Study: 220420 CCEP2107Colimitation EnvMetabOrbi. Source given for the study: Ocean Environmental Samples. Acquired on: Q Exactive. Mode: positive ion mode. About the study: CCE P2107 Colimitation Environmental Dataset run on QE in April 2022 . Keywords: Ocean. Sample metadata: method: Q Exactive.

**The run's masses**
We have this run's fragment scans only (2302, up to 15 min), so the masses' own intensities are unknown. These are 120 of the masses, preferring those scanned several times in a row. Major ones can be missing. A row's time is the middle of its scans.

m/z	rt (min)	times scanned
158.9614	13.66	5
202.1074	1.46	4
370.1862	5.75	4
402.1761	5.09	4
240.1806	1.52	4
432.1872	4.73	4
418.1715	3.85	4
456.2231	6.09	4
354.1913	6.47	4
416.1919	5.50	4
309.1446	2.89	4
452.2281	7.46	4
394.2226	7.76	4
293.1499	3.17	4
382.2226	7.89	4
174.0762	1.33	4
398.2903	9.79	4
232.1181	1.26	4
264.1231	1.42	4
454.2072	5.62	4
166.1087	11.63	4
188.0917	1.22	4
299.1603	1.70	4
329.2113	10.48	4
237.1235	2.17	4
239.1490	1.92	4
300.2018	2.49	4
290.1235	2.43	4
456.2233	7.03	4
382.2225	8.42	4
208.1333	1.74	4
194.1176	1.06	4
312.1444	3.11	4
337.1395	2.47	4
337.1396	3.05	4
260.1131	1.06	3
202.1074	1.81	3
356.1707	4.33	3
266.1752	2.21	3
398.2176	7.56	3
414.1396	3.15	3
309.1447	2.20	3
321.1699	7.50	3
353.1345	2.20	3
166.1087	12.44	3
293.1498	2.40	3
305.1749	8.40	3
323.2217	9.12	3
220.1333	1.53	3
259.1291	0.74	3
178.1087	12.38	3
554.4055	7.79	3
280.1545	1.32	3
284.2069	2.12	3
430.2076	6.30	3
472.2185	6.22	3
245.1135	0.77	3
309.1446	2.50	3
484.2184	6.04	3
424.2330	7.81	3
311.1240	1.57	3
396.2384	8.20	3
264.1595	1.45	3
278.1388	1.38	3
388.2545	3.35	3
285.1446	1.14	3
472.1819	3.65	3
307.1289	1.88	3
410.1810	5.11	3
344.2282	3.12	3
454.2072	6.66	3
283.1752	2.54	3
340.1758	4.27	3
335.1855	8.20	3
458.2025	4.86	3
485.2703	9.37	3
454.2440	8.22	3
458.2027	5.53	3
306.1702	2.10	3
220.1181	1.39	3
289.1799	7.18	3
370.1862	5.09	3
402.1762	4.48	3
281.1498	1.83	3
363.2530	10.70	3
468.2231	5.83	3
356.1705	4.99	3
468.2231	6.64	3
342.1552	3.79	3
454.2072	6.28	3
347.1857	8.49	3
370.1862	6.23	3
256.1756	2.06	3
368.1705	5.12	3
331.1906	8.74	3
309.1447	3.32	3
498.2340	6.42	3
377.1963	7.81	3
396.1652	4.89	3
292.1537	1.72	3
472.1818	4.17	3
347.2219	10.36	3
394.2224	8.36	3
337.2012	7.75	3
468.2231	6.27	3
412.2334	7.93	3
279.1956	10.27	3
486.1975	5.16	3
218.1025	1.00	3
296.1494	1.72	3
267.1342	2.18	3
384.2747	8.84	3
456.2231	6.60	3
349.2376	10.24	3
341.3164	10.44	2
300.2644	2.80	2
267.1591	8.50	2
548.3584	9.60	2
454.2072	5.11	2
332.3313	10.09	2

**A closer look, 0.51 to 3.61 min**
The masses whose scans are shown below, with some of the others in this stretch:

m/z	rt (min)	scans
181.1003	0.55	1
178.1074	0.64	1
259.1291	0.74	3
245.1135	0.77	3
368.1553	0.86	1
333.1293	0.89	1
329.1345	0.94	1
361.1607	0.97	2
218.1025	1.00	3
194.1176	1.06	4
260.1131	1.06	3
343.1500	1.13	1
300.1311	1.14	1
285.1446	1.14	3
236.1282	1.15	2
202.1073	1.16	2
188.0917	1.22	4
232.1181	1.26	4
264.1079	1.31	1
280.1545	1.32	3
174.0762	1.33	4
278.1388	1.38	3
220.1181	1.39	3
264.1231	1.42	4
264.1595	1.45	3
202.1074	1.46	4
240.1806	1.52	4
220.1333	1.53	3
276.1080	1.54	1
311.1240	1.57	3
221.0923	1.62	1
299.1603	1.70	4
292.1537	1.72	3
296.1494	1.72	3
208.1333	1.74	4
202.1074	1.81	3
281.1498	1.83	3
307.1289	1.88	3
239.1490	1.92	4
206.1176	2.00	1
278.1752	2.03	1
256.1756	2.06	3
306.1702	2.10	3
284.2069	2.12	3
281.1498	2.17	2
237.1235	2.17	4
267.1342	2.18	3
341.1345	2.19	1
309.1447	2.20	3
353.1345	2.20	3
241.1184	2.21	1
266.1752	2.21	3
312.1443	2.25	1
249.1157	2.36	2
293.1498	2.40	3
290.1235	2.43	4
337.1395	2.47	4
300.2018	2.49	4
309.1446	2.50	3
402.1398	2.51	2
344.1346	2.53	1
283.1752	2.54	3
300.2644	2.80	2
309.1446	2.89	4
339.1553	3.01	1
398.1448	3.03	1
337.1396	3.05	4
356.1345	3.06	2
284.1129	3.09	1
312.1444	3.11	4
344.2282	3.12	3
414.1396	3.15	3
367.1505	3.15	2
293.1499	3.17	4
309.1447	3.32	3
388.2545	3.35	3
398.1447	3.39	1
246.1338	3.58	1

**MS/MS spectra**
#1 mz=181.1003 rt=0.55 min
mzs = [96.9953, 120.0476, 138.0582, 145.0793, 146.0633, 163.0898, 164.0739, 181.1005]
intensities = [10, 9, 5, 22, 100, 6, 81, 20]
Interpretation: Likely formula C6H16N2O2S ([M+H]+, ion C6H17N2O2S+). (p = 0.77).
Annotated peaks: m/z 120.0476 C4H10NOS+ (loss of C2H7NO); m/z 138.0582 C4H12NO2S+ (loss of C2H5N); m/z 145.0793 C6H13N2S+ (loss of 2 H2O); m/z 146.0633 C6H12NOS+ (loss of H2O + NH3); m/z 163.0898 C6H15N2OS+ (loss of H2O); m/z 164.0739 C6H14NO2S+ (loss of NH3); m/z 181.1005 precursor

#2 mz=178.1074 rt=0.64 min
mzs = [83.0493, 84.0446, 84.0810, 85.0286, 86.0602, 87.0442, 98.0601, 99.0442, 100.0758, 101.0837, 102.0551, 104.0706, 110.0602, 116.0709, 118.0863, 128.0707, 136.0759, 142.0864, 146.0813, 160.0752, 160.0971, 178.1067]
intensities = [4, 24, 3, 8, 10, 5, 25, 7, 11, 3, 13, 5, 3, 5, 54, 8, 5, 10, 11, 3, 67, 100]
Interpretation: Likely formula C7H15NO4 ([M+H]+, ion C7H16NO4+). (p = 0.90).
Annotated peaks: m/z 83.0493 C5H7O+; m/z 84.0446 C4H6NO+; m/z 84.0810 C5H10N+ (loss of C2H6O4); m/z 85.0286 C4H5O2+; m/z 86.0602 C4H8NO+ (loss of C3H8O3); m/z 87.0442 C4H7O2+ (loss of C3H9NO2); m/z 98.0601 C5H8NO+; m/z 99.0442 C5H7O2+; m/z 100.0758 C5H10NO+ (loss of C2H6O3); m/z 102.0551 C4H8NO2+ (loss of C3H8O2); m/z 104.0706 C4H10NO2+ (loss of C3H6O2); m/z 110.0602 C6H8NO+; m/z 116.0709 C5H10NO2+ (loss of C2H6O2); m/z 118.0863 C5H12NO2+ (loss of C2H4O2); m/z 128.0707 C6H10NO2+; m/z 142.0864 C7H12NO2+ (loss of 2 H2O); m/z 146.0813 C6H12NO3+ (loss of CH4O); m/z 160.0971 C7H14NO3+ (loss of H2O); m/z 178.1067 precursor

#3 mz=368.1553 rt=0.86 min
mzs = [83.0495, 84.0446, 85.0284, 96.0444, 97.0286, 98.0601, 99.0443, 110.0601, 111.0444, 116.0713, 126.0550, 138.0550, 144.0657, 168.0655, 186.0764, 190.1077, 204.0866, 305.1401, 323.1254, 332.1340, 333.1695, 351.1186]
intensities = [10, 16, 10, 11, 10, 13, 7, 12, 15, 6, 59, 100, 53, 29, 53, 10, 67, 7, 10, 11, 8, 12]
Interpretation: Likely formula C14H25NO10 ([M+H]+, ion C14H26NO10+). (p = 0.96).
Annotated peaks: m/z 83.0495 C5H7O+; m/z 84.0446 C4H6NO+; m/z 85.0284 C4H5O2+; m/z 96.0444 C5H6NO+; m/z 97.0286 C5H5O2+; m/z 98.0601 C5H8NO+; m/z 99.0443 C5H7O2+; m/z 110.0601 C6H8NO+; m/z 111.0444 C6H7O2+; m/z 116.0713 C5H10NO2+; m/z 126.0550 C6H8NO2+; m/z 138.0550 C7H8NO2+; m/z 144.0657 C6H10NO3+; m/z 168.0655 C8H10NO3+; m/z 186.0764 C8H12NO4+; m/z 190.1077 C8H16NO4+; m/z 204.0866 C8H14NO5+; m/z 332.1340 C14H22NO8+ (loss of 2 H2O)

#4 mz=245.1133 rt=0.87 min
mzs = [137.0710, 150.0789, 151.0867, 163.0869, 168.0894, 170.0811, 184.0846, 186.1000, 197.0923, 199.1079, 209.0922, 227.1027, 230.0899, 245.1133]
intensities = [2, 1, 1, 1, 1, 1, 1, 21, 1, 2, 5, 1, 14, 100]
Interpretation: Ion formula C10H17N2O5+; adduct and structure open. (p = 1.00).
Annotated peaks: m/z 137.0710 C7H9N2O+; m/z 151.0867 C8H11N2O+ (loss of C2H6O4); m/z 197.0923 C9H13N2O3+ (loss of CH4O2); m/z 199.1079 C9H15N2O3+ (loss of CH2O2); m/z 209.0922 C10H13N2O3+ (loss of 2 H2O); m/z 227.1027 C10H15N2O4+ (loss of H2O); m/z 230.0899 C9H14N2O5+•; m/z 245.1133 precursor

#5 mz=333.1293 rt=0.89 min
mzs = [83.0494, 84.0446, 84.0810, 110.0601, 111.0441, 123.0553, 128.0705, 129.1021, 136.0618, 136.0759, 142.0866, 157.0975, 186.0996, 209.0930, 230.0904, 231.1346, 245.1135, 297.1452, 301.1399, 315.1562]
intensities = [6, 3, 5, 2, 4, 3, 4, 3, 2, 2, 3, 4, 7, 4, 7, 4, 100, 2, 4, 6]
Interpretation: Ion formula probably C13H21N2O8+. (p = 0.81).
Annotated peaks: m/z 83.0494 C5H7O+; m/z 84.0810 C5H10N+; m/z 231.1346 C10H19N2O4+; m/z 245.1135 C10H17N2O5+ (loss of C3H4O3)

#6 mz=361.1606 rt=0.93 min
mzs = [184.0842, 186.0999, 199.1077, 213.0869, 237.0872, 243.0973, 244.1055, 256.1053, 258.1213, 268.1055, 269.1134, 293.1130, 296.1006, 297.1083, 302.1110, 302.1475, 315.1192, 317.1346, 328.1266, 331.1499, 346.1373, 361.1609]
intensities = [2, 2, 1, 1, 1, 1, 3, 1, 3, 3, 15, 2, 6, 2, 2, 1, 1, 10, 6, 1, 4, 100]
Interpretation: Likely formula C15H24N2O8 ([M+H]+, ion C15H25N2O8+). (p = 0.99).
Ranked candidates for C15H24N2O8 [M+H]+: 6% COC1=C(NC(C(=O)O)C(C)O)CC(O)(CO)CC1=NC=C(O)CO (in silico); 4% COC1=C(NCC(C)=O)CC(O)(CO)C(O)C1=NC(C(=O)O)C(C)O; 90% none of these
Annotated peaks: m/z 184.0842 C8H12N2O3+•; m/z 199.1077 C9H15N2O3+; m/z 213.0869 C9H13N2O4+; m/z 243.0973 C10H15N2O5+; m/z 244.1055 C10H16N2O5+•; m/z 258.1213 C11H18N2O5+•; m/z 268.1055 C12H16N2O5+•; m/z 269.1134 C12H17N2O5+ (loss of C3H8O3); m/z 293.1130 C14H17N2O5+; m/z 296.1006 C13H16N2O6+•; m/z 297.1083 C13H17N2O6+; m/z 315.1192 C13H19N2O7+ (loss of C2H6O); m/z 317.1346 C13H21N2O7+ (loss of C2H4O); m/z 328.1266 C14H20N2O7+•; m/z 331.1499 C14H23N2O7+ (loss of CH2O); m/z 346.1373 C14H22N2O8+•; m/z 361.1609 precursor

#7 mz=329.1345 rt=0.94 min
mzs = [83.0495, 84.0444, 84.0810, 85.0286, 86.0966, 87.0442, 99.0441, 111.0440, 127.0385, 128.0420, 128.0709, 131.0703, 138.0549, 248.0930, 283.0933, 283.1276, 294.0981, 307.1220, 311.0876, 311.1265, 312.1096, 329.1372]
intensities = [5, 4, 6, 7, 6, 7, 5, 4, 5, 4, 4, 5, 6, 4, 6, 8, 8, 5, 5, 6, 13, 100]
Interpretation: Precursor loses H2O + NH3 to 294.0981, C2H6O to 283.0933. Small ions: 138.0549 C7H8NO2+, 131.0703 C6H11O3+, 128.0709 C6H10NO2+, 111.0440 C6H7O2+, 99.0441 C5H7O2+, 87.0442 C4H7O2+, 86.0966 C5H12N+, 85.0286 C4H5O2+, 84.0810 C5H10N+, 84.0444 C4H6NO+, 83.0495 C5H7O+.

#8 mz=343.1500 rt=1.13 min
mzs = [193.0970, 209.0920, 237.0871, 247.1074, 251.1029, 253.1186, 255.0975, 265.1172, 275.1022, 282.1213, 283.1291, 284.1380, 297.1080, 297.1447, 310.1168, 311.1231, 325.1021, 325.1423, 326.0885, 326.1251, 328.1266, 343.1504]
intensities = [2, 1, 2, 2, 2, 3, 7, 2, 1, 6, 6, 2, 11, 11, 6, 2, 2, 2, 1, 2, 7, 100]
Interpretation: Likely formula C15H22N2O7 ([M+H]+, ion C15H23N2O7+). (p = 0.98).
Annotated peaks: m/z 193.0970 C10H13N2O2+; m/z 209.0920 C10H13N2O3+; m/z 237.0871 C11H13N2O4+; m/z 247.1074 C13H15N2O3+; m/z 251.1029 C12H15N2O4+ (loss of C3H8O3); m/z 253.1186 C12H17N2O4+ (loss of C3H6O3); m/z 255.0975 C11H15N2O5+ (loss of C4H8O2); m/z 275.1022 C14H15N2O4+; m/z 282.1213 C13H18N2O5+•; m/z 283.1291 C13H19N2O5+ (loss of C2H4O2); m/z 297.1080 C13H17N2O6+ (loss of C2H6O); m/z 297.1447 C14H21N2O5+ (loss of CH2O2); m/z 310.1168 C14H18N2O6+•; m/z 311.1231 C14H19N2O6+ (loss of CH4O); m/z 328.1266 C14H20N2O7+•; m/z 343.1504 precursor

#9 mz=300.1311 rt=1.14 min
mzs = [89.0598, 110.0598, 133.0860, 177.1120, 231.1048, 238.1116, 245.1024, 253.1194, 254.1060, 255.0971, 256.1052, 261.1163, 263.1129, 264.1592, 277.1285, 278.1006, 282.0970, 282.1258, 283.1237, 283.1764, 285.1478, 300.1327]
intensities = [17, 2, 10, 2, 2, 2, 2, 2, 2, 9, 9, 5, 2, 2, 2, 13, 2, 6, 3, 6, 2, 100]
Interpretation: Small ions: 133.0860 C6H13O3+, 110.0598 C6H8NO+, 89.0598 C4H9O2+.

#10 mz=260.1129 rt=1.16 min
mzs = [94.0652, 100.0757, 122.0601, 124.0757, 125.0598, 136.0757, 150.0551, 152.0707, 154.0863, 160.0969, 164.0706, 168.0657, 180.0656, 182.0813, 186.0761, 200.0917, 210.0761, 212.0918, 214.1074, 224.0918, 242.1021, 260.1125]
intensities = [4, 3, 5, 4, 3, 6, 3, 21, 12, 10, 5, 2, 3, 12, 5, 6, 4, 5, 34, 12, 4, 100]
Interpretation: Likely formula C11H17NO6 ([M+H]+, ion C11H18NO6+). (p = 0.97). Likely class: Carboxylic acids and derivatives.
Annotated peaks: m/z 94.0652 C6H8N+; m/z 100.0757 C5H10NO+; m/z 122.0601 C7H8NO+; m/z 124.0757 C7H10NO+; m/z 125.0598 C7H9O2+; m/z 136.0757 C8H10NO+; m/z 150.0551 C8H8NO2+; m/z 152.0707 C8H10NO2+; m/z 154.0863 C8H12NO2+; m/z 160.0969 C7H14NO3+; m/z 164.0706 C9H10NO2+; m/z 168.0657 C8H10NO3+ (loss of C3H8O3); m/z 180.0656 C9H10NO3+; m/z 182.0813 C9H12NO3+ (loss of C2H6O3); m/z 186.0761 C8H12NO4+ (loss of C3H6O2); m/z 200.0917 C9H14NO4+ (loss of C2H4O2); m/z 210.0761 C10H12NO4+; m/z 212.0918 C10H14NO4+ (loss of CH4O2); m/z 214.1074 C10H16NO4+ (loss of CH2O2); m/z 224.0918 C11H14NO4+ (loss of 2 H2O); m/z 242.1021 C11H16NO5+ (loss of H2O); m/z 260.1125 precursor

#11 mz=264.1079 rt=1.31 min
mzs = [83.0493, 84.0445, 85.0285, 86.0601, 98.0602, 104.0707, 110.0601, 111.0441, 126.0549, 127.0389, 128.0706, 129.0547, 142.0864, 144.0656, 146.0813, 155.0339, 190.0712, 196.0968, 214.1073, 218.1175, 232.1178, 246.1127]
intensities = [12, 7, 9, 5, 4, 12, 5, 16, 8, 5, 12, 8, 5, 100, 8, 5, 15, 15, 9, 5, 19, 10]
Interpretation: Likely formula C10H17NO7 ([M+H]+, ion C10H18NO7+). (p = 0.85).
Annotated peaks: m/z 83.0493 C5H7O+; m/z 84.0445 C4H6NO+; m/z 85.0285 C4H5O2+; m/z 86.0601 C4H8NO+; m/z 98.0602 C5H8NO+; m/z 104.0707 C4H10NO2+; m/z 110.0601 C6H8NO+; m/z 111.0441 C6H7O2+; m/z 126.0549 C6H8NO2+; m/z 127.0389 C6H7O3+; m/z 128.0706 C6H10NO2+; m/z 129.0547 C6H9O3+; m/z 142.0864 C7H12NO2+; m/z 144.0656 C6H10NO3+; m/z 146.0813 C6H12NO3+; m/z 155.0339 C7H7O4+; m/z 190.0712 C7H12NO5+ (loss of C3H6O2)

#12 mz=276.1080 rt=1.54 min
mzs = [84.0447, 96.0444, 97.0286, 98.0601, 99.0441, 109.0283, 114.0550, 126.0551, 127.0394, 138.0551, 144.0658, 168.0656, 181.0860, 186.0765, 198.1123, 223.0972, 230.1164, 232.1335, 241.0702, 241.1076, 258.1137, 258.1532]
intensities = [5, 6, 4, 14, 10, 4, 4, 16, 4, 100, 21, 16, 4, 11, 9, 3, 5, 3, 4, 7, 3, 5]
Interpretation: Ion formula C11H18NO7+; adduct and structure open. (p = 1.00).
Annotated peaks: m/z 84.0447 C4H6NO+; m/z 96.0444 C5H6NO+; m/z 98.0601 C5H8NO+; m/z 99.0441 C5H7O2+; m/z 126.0551 C6H8NO2+; m/z 138.0551 C7H8NO2+; m/z 144.0658 C6H10NO3+; m/z 168.0656 C8H10NO3+; m/z 181.0860 C10H13O3+ (loss of CH5NO4); m/z 186.0765 C8H12NO4+ (loss of C3H6O3); m/z 198.1123 C10H16NO3+ (loss of CH2O4)

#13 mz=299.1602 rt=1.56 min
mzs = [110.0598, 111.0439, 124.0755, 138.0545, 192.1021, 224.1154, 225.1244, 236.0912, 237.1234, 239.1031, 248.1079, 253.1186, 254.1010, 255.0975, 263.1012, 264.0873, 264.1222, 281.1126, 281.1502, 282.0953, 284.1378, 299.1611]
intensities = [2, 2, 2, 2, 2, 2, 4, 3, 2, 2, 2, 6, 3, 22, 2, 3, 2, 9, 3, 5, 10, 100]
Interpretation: Likely formula C14H22N2O5 ([M+H]+, ion C14H23N2O5+). (p = 0.93).
Annotated peaks: m/z 110.0598 C6H8NO+; m/z 111.0439 C6H7O2+; m/z 124.0755 C7H10NO+; m/z 138.0545 C7H8NO2+; m/z 192.1021 C11H14NO2+; m/z 224.1154 C11H16N2O3+•; m/z 225.1244 C11H17N2O3+ (loss of C3H6O2); m/z 236.0912 C12H14NO4+; m/z 237.1234 C12H17N2O3+ (loss of C2H6O2); m/z 239.1031 C11H15N2O4+ (loss of C3H8O); m/z 253.1186 C12H17N2O4+ (loss of C2H6O); m/z 255.0975 C11H15N2O5+ (loss of C3H8); m/z 281.1502 C14H21N2O4+ (loss of H2O); m/z 284.1378 C13H20N2O5+•; m/z 299.1611 precursor

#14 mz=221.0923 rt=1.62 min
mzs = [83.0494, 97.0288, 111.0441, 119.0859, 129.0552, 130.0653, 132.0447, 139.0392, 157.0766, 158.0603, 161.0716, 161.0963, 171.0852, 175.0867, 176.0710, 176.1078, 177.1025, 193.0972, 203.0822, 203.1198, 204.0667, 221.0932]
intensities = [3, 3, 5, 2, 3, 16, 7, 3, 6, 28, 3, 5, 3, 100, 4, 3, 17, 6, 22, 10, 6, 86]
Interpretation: Ion formula C11H13N2O3+; adduct and structure open. (p = 1.00).
Annotated peaks: m/z 111.0441 C6H7O2+; m/z 130.0653 C9H8N+ (loss of C2H5NO3); m/z 132.0447 C8H6NO+ (loss of C3H7NO2); m/z 157.0766 C10H9N2+ (loss of CH2O2 + H2O); m/z 158.0603 C10H8NO+ (loss of CH5NO2); m/z 175.0867 C10H11N2O+ (loss of CH2O2); m/z 177.1025 C10H13N2O+ (loss of CO2); m/z 193.0972 C10H13N2O2+ (loss of CO); m/z 203.0822 C11H11N2O2+ (loss of H2O); m/z 204.0667 C11H10NO3+ (loss of NH3); m/z 221.0932 precursor

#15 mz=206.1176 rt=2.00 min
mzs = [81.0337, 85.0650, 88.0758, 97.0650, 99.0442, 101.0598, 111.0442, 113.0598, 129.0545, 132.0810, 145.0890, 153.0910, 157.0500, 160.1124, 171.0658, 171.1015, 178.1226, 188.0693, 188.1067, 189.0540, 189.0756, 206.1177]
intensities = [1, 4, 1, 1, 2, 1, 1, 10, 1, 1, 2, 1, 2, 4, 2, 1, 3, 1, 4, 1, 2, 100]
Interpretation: Ion formula C12H16NO2+; adduct and structure open. (p = 0.99).
Annotated peaks: m/z 81.0337 C5H5O+; m/z 85.0650 C5H9O+; m/z 88.0758 C4H10NO+; m/z 97.0650 C6H9O+; m/z 99.0442 C5H7O2+; m/z 101.0598 C5H9O2+; m/z 111.0442 C6H7O2+ (loss of C6H9N); m/z 113.0598 C6H9O2+ (loss of C6H7N); m/z 132.0810 C9H10N+ (loss of C3H6O2); m/z 145.0890 C10H11N+•; m/z 153.0910 C9H13O2+ (loss of C3H3N); m/z 160.1124 C11H14N+ (loss of CH2O2); m/z 178.1226 C11H16NO+ (loss of CO); m/z 188.1067 C12H14NO+ (loss of H2O); m/z 206.1177 precursor

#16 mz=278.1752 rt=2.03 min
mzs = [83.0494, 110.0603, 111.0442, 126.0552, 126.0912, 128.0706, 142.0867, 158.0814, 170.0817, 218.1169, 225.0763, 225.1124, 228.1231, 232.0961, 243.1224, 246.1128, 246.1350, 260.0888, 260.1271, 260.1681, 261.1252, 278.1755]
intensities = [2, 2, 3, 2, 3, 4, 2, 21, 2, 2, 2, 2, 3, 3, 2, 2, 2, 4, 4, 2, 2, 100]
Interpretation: Ion formula C16H24NO3+; adduct and structure open. (p = 0.98).
Annotated peaks: m/z 83.0494 C5H7O+; m/z 110.0603 C6H8NO+; m/z 111.0442 C6H7O2+; m/z 126.0552 C6H8NO2+; m/z 126.0912 C7H12NO+; m/z 128.0706 C6H10NO2+; m/z 142.0867 C7H12NO2+; m/z 158.0814 C7H12NO3+; m/z 170.0817 C8H12NO3+; m/z 218.1169 C13H16NO2+ (loss of C3H8O); m/z 278.1755 precursor

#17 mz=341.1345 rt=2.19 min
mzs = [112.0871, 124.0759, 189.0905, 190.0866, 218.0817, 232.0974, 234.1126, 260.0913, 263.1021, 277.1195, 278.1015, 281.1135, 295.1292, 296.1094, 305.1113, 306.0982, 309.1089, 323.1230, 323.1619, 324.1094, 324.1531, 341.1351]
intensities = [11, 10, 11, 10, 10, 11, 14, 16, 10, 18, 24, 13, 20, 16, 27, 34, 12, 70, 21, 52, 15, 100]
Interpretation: Ion formula C15H21N2O7+; adduct and structure open. (p = 0.99).
Annotated peaks: m/z 124.0759 C7H10NO+; m/z 189.0905 C12H13O2+; m/z 190.0866 C11H12NO2+; m/z 218.0817 C12H12NO3+; m/z 232.0974 C13H14NO3+; m/z 234.1126 C13H16NO3+; m/z 260.0913 C14H14NO4+; m/z 263.1021 C13H15N2O4+ (loss of C2H6O3); m/z 277.1195 C14H17N2O4+ (loss of CH2O2 + H2O); m/z 281.1135 C13H17N2O5+ (loss of C2H4O2); m/z 295.1292 C14H19N2O5+ (loss of CH2O2); m/z 306.0982 C15H16NO6+ (loss of H2O + NH3); m/z 309.1089 C14H17N2O6+ (loss of CH4O); m/z 341.1351 precursor

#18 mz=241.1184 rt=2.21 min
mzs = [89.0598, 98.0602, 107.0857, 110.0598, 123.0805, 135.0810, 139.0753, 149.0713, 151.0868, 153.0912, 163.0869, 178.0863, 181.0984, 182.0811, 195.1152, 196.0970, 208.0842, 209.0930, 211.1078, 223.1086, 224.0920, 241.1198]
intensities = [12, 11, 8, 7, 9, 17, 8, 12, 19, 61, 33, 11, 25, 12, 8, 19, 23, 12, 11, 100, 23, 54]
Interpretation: Likely formula C11H16N2O4 ([M+H]+, ion C11H17N2O4+). (p = 0.85).
Annotated peaks: m/z 89.0598 C4H9O2+; m/z 98.0602 C5H8NO+; m/z 107.0857 C8H11+; m/z 110.0598 C6H8NO+; m/z 123.0805 C8H11O+; m/z 135.0810 C9H11O+; m/z 139.0753 C8H11O2+; m/z 149.0713 C8H9N2O+ (loss of C3H8O3); m/z 151.0868 C8H11N2O+ (loss of C3H6O3); m/z 153.0912 C9H13O2+ (loss of C2H4N2O2); m/z 163.0869 C9H11N2O+ (loss of C2H6O3); m/z 178.0863 C10H12NO2+ (loss of CH5NO2); m/z 182.0811 C9H12NO3+ (loss of C2H5NO); m/z 196.0970 C10H14NO3+ (loss of CH3NO); m/z 208.0842 C10H12N2O3+•; m/z 209.0930 C10H13N2O3+ (loss of CH4O); m/z 211.1078 C10H15N2O3+ (loss of CH2O); m/z 223.1086 C11H15N2O3+ (loss of H2O); m/z 224.0920 C11H14NO4+ (loss of NH3); m/z 241.1198 precursor

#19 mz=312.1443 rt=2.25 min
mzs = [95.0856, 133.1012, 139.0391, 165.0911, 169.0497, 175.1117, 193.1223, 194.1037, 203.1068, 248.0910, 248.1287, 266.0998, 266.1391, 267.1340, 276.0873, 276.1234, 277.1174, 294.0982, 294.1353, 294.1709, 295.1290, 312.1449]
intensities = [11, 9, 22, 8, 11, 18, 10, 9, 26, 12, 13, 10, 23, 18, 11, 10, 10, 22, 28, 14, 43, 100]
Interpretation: Likely formula C15H21NO6 ([M+H]+, ion C15H22NO6+). (p = 0.91).
Annotated peaks: m/z 95.0856 C7H11+; m/z 133.1012 C10H13+; m/z 139.0391 C7H7O3+; m/z 165.0911 C10H13O2+; m/z 169.0497 C8H9O4+; m/z 175.1117 C12H15O+; m/z 193.1223 C12H17O2+; m/z 203.1068 C13H15O2+; m/z 248.0910 C13H14NO4+; m/z 248.1287 C14H18NO3+ (loss of CH2O2 + H2O); m/z 266.1391 C14H20NO4+ (loss of CH2O2); m/z 276.1234 C15H18NO4+ (loss of 2 H2O); m/z 312.1449 precursor

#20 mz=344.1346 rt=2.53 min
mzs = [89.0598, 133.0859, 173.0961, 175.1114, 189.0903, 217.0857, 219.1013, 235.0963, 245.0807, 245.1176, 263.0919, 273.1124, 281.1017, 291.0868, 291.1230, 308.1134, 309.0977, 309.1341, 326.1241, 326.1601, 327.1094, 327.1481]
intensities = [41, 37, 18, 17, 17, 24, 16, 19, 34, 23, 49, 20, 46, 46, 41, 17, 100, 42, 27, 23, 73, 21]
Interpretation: Ion formula C15H22NO8+; adduct and structure open. (p = 1.00).
Annotated peaks: m/z 89.0598 C4H9O2+; m/z 133.0859 C6H13O3+; m/z 173.0961 C12H13O+; m/z 175.1114 C12H15O+; m/z 189.0903 C12H13O2+; m/z 217.0857 C13H13O3+; m/z 219.1013 C13H15O3+; m/z 235.0963 C13H15O4+; m/z 245.0807 C14H13O4+; m/z 263.0919 C14H15O5+; m/z 281.1017 C14H17O6+ (loss of CH5NO2); m/z 291.0868 C15H15O6+ (loss of 2 H2O + NH3); m/z 308.1134 C15H18NO6+ (loss of 2 H2O); m/z 309.0977 C15H17O7+ (loss of H2O + NH3); m/z 326.1241 C15H20NO7+ (loss of H2O)

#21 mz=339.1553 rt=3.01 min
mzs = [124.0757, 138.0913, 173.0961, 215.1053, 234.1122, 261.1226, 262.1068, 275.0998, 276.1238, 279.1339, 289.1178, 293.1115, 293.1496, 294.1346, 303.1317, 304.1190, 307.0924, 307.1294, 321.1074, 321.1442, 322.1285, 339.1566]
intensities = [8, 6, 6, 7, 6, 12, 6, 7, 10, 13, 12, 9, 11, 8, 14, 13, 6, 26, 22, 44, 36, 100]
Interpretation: Ion formula C16H23N2O6+; adduct and structure open. (p = 0.98).
Annotated peaks: m/z 124.0757 C7H10NO+; m/z 138.0913 C8H12NO+; m/z 173.0961 C12H13O+; m/z 234.1122 C13H16NO3+; m/z 262.1068 C14H16NO4+ (loss of C2H7NO2); m/z 276.1238 C15H18NO4+ (loss of CH5NO2); m/z 279.1339 C14H19N2O4+ (loss of C2H4O2); m/z 289.1178 C15H17N2O4+; m/z 293.1496 C15H21N2O4+ (loss of CH2O2); m/z 294.1346 C15H20NO5+ (loss of CH3NO); m/z 304.1190 C16H18NO5+ (loss of H2O + NH3); m/z 307.1294 C15H19N2O5+ (loss of CH4O); m/z 321.1442 C16H21N2O5+ (loss of H2O); m/z 322.1285 C16H20NO6+ (loss of NH3); m/z 339.1566 precursor

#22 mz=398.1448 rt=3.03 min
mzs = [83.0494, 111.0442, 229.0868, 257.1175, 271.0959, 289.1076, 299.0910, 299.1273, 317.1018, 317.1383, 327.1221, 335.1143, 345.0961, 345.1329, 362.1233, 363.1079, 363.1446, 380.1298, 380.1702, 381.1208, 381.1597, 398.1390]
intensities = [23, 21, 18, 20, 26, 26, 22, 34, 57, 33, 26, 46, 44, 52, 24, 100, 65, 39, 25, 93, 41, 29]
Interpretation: Ion formula C18H24NO9+; adduct and structure open. (p = 0.99).
Annotated peaks: m/z 83.0494 C5H7O+; m/z 111.0442 C6H7O2+; m/z 229.0868 C14H13O3+; m/z 257.1175 C16H17O3+; m/z 271.0959 C16H15O4+; m/z 289.1076 C16H17O5+; m/z 299.0910 C17H15O5+; m/z 317.1018 C17H17O6+; m/z 362.1233 C18H20NO7+ (loss of 2 H2O); m/z 363.1079 C18H19O8+ (loss of H2O + NH3)

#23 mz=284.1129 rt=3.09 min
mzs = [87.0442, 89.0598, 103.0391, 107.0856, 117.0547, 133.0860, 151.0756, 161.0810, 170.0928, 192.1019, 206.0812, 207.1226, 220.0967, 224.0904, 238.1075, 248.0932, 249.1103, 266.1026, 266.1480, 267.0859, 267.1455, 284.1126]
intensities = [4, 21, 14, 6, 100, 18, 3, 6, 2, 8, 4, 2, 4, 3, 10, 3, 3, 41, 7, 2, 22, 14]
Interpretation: Likely formula C13H17NO6 ([M+H]+, ion C13H18NO6+). (p = 0.93).
Annotated peaks: m/z 89.0598 C4H9O2+; m/z 103.0391 C4H7O3+; m/z 107.0856 C8H11+; m/z 117.0547 C5H9O3+; m/z 133.0860 C6H13O3+; m/z 161.0810 C7H13O4+; m/z 192.1019 C11H14NO2+ (loss of C2H4O4); m/z 220.0967 C12H14NO3+ (loss of CH2O2 + H2O); m/z 238.1075 C12H16NO4+ (loss of CH2O2); m/z 266.1026 C13H16NO5+ (loss of H2O); m/z 284.1126 precursor

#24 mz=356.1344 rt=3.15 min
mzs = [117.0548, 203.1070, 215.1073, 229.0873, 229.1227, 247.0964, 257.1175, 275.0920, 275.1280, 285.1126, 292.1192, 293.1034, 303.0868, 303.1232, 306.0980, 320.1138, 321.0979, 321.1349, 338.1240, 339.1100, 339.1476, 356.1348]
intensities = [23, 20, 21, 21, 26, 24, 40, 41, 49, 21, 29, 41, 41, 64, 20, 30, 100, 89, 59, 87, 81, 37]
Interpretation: Ion formula C16H22NO8+; adduct and structure open. (p = 0.94).
Annotated peaks: m/z 117.0548 C5H9O3+; m/z 203.1070 C13H15O2+; m/z 215.1073 C14H15O2+; m/z 229.1227 C15H17O2+; m/z 247.0964 C14H15O4+; m/z 275.0920 C15H15O5+; m/z 292.1192 C15H18NO5+ (loss of CH2O2 + H2O); m/z 303.0868 C16H15O6+ (loss of 2 H2O + NH3); m/z 306.0980 C15H16NO6+; m/z 320.1138 C16H18NO6+ (loss of 2 H2O); m/z 321.0979 C16H17O7+ (loss of H2O + NH3); m/z 338.1240 C16H20NO7+ (loss of H2O); m/z 356.1348 precursor

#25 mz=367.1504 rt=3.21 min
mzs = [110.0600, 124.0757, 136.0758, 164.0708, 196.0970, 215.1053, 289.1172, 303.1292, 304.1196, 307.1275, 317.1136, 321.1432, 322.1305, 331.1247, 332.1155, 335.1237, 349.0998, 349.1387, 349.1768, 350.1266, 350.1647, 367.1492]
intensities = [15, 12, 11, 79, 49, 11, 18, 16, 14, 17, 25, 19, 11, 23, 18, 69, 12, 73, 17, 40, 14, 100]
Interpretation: Ion formula C17H23N2O7+; adduct and structure open. (p = 0.97).
Annotated peaks: m/z 110.0600 C6H8NO+; m/z 124.0757 C7H10NO+; m/z 136.0758 C8H10NO+; m/z 164.0708 C9H10NO2+; m/z 196.0970 C10H14NO3+; m/z 317.1136 C16H17N2O5+; m/z 335.1237 C16H19N2O6+ (loss of CH4O); m/z 349.1387 C17H21N2O6+ (loss of H2O); m/z 367.1492 precursor

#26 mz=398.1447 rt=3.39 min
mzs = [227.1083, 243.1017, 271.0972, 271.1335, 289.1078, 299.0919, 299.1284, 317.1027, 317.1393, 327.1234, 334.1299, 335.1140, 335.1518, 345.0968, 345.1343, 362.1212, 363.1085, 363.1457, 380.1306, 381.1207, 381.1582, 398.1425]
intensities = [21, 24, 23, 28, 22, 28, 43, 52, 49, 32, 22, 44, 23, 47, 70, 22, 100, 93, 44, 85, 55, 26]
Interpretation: Ion formula C18H24NO9+; adduct and structure open. (p = 0.95).
Annotated peaks: m/z 243.1017 C15H15O3+; m/z 271.0972 C16H15O4+; m/z 271.1335 C17H19O3+; m/z 289.1078 C16H17O5+; m/z 299.0919 C17H15O5+; m/z 317.1027 C17H17O6+; m/z 345.0968 C18H17O7+ (loss of 2 H2O + NH3); m/z 363.1085 C18H19O8+ (loss of H2O + NH3); m/z 398.1425 precursor

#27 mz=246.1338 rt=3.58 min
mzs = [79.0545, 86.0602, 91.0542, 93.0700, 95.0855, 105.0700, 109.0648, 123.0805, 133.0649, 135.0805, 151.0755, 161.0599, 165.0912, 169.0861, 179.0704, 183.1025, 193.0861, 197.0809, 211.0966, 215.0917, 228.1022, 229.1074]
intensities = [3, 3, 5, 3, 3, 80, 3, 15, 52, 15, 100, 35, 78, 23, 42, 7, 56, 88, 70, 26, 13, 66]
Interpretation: Ion formula C11H20NO5+; adduct and structure open. (p = 1.00).
Annotated peaks: m/z 91.0542 C7H7+; m/z 105.0700 C8H9+; m/z 123.0805 C8H11O+; m/z 133.0649 C9H9O+; m/z 135.0805 C9H11O+; m/z 151.0755 C9H11O2+; m/z 161.0599 C10H9O2+; m/z 165.0912 C10H13O2+; m/z 169.0861 C9H13O3+ (loss of C2H7NO2); m/z 179.0704 C10H11O3+; m/z 183.1025 C10H15O3+ (loss of CH5NO2); m/z 193.0861 C11H13O3+ (loss of 2 H2O + NH3); m/z 197.0809 C10H13O4+; m/z 211.0966 C11H15O4+ (loss of H2O + NH3); m/z 215.0917 C10H15O5+ (loss of CH5N); m/z 229.1074 C11H17O5+ (loss of NH3)

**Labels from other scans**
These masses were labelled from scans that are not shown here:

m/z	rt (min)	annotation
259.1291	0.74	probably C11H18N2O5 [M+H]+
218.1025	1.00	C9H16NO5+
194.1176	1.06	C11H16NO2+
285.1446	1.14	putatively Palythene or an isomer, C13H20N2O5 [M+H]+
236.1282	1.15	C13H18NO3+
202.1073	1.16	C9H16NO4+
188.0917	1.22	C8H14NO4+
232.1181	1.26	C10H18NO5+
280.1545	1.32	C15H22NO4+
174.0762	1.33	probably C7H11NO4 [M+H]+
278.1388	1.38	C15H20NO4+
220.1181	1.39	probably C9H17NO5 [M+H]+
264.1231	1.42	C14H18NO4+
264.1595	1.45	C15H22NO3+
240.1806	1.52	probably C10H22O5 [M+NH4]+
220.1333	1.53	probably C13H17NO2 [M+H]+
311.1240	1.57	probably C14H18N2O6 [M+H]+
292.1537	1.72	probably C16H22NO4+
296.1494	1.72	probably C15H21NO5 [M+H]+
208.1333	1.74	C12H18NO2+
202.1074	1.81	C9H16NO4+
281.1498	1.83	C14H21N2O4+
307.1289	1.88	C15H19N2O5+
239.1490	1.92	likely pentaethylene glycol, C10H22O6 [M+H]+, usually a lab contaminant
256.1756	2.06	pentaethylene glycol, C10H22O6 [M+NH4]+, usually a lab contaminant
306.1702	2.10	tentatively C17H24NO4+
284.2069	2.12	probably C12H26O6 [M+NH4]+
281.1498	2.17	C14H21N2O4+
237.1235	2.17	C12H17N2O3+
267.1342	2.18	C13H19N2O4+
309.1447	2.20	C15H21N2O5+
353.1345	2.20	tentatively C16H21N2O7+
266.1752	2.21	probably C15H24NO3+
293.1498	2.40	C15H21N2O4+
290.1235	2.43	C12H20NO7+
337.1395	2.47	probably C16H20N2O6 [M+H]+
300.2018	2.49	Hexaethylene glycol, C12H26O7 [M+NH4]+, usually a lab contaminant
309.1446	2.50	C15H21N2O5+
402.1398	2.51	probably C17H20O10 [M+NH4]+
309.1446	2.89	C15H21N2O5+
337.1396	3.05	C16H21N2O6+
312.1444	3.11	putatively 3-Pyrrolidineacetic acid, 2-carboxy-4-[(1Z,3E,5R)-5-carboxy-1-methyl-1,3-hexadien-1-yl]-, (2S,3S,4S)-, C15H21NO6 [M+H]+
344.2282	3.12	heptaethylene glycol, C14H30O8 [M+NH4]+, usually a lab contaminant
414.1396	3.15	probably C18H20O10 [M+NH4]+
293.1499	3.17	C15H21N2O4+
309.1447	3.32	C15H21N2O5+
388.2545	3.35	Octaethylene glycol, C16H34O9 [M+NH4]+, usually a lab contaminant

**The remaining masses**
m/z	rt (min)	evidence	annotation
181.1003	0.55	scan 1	probably C6H16N2O2S [M+H]+
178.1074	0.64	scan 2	probably C7H15NO4 [M+H]+
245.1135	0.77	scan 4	C10H17N2O5+
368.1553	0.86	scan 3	probably C14H25NO10 [M+H]+
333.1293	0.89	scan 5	tentatively C13H21N2O8+
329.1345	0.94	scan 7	unknown
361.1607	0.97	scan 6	probably C15H24N2O8 [M+H]+
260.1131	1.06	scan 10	probably C11H17NO6 [M+H]+
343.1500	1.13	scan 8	probably C15H22N2O7 [M+H]+
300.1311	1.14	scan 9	unknown
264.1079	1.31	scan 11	probably C10H17NO7 [M+H]+
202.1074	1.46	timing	probably [M+H-H2O]+ of the molecule that gives 220.1181 (C9H17NO5)
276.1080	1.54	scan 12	C11H18NO7+
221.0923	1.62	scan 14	C11H13N2O3+
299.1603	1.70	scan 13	probably C14H22N2O5 [M+H]+
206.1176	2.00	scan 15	C12H16NO2+
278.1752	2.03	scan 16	C16H24NO3+
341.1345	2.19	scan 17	C15H21N2O7+
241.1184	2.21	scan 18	probably C11H16N2O4 [M+H]+
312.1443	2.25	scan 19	probably C15H21NO6 [M+H]+
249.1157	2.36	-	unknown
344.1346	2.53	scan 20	C15H22NO8+
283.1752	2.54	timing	probably [M+H]+ of the molecule that gives 300.2018 (Hexaethylene glycol), usually a lab contaminant
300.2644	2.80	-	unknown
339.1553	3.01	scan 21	C16H23N2O6+
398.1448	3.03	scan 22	C18H24NO9+
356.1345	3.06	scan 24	C16H22NO8+
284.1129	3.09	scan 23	probably C13H17NO6 [M+H]+
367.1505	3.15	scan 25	C17H23N2O7+
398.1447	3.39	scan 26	C18H24NO9+
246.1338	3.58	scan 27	C11H20NO5+

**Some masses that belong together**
- At 1.39 min, 2 masses probably come from one molecule, C9H17NO5: 220.1181 [M+H]+ and 202.1074 [M+H-H2O]+.
- At 2.49 min, 2 masses probably come from one molecule, Hexaethylene glycol (C12H26O7), usually a lab contaminant: 300.2018 [M+NH4]+ and 283.1752 [M+H]+.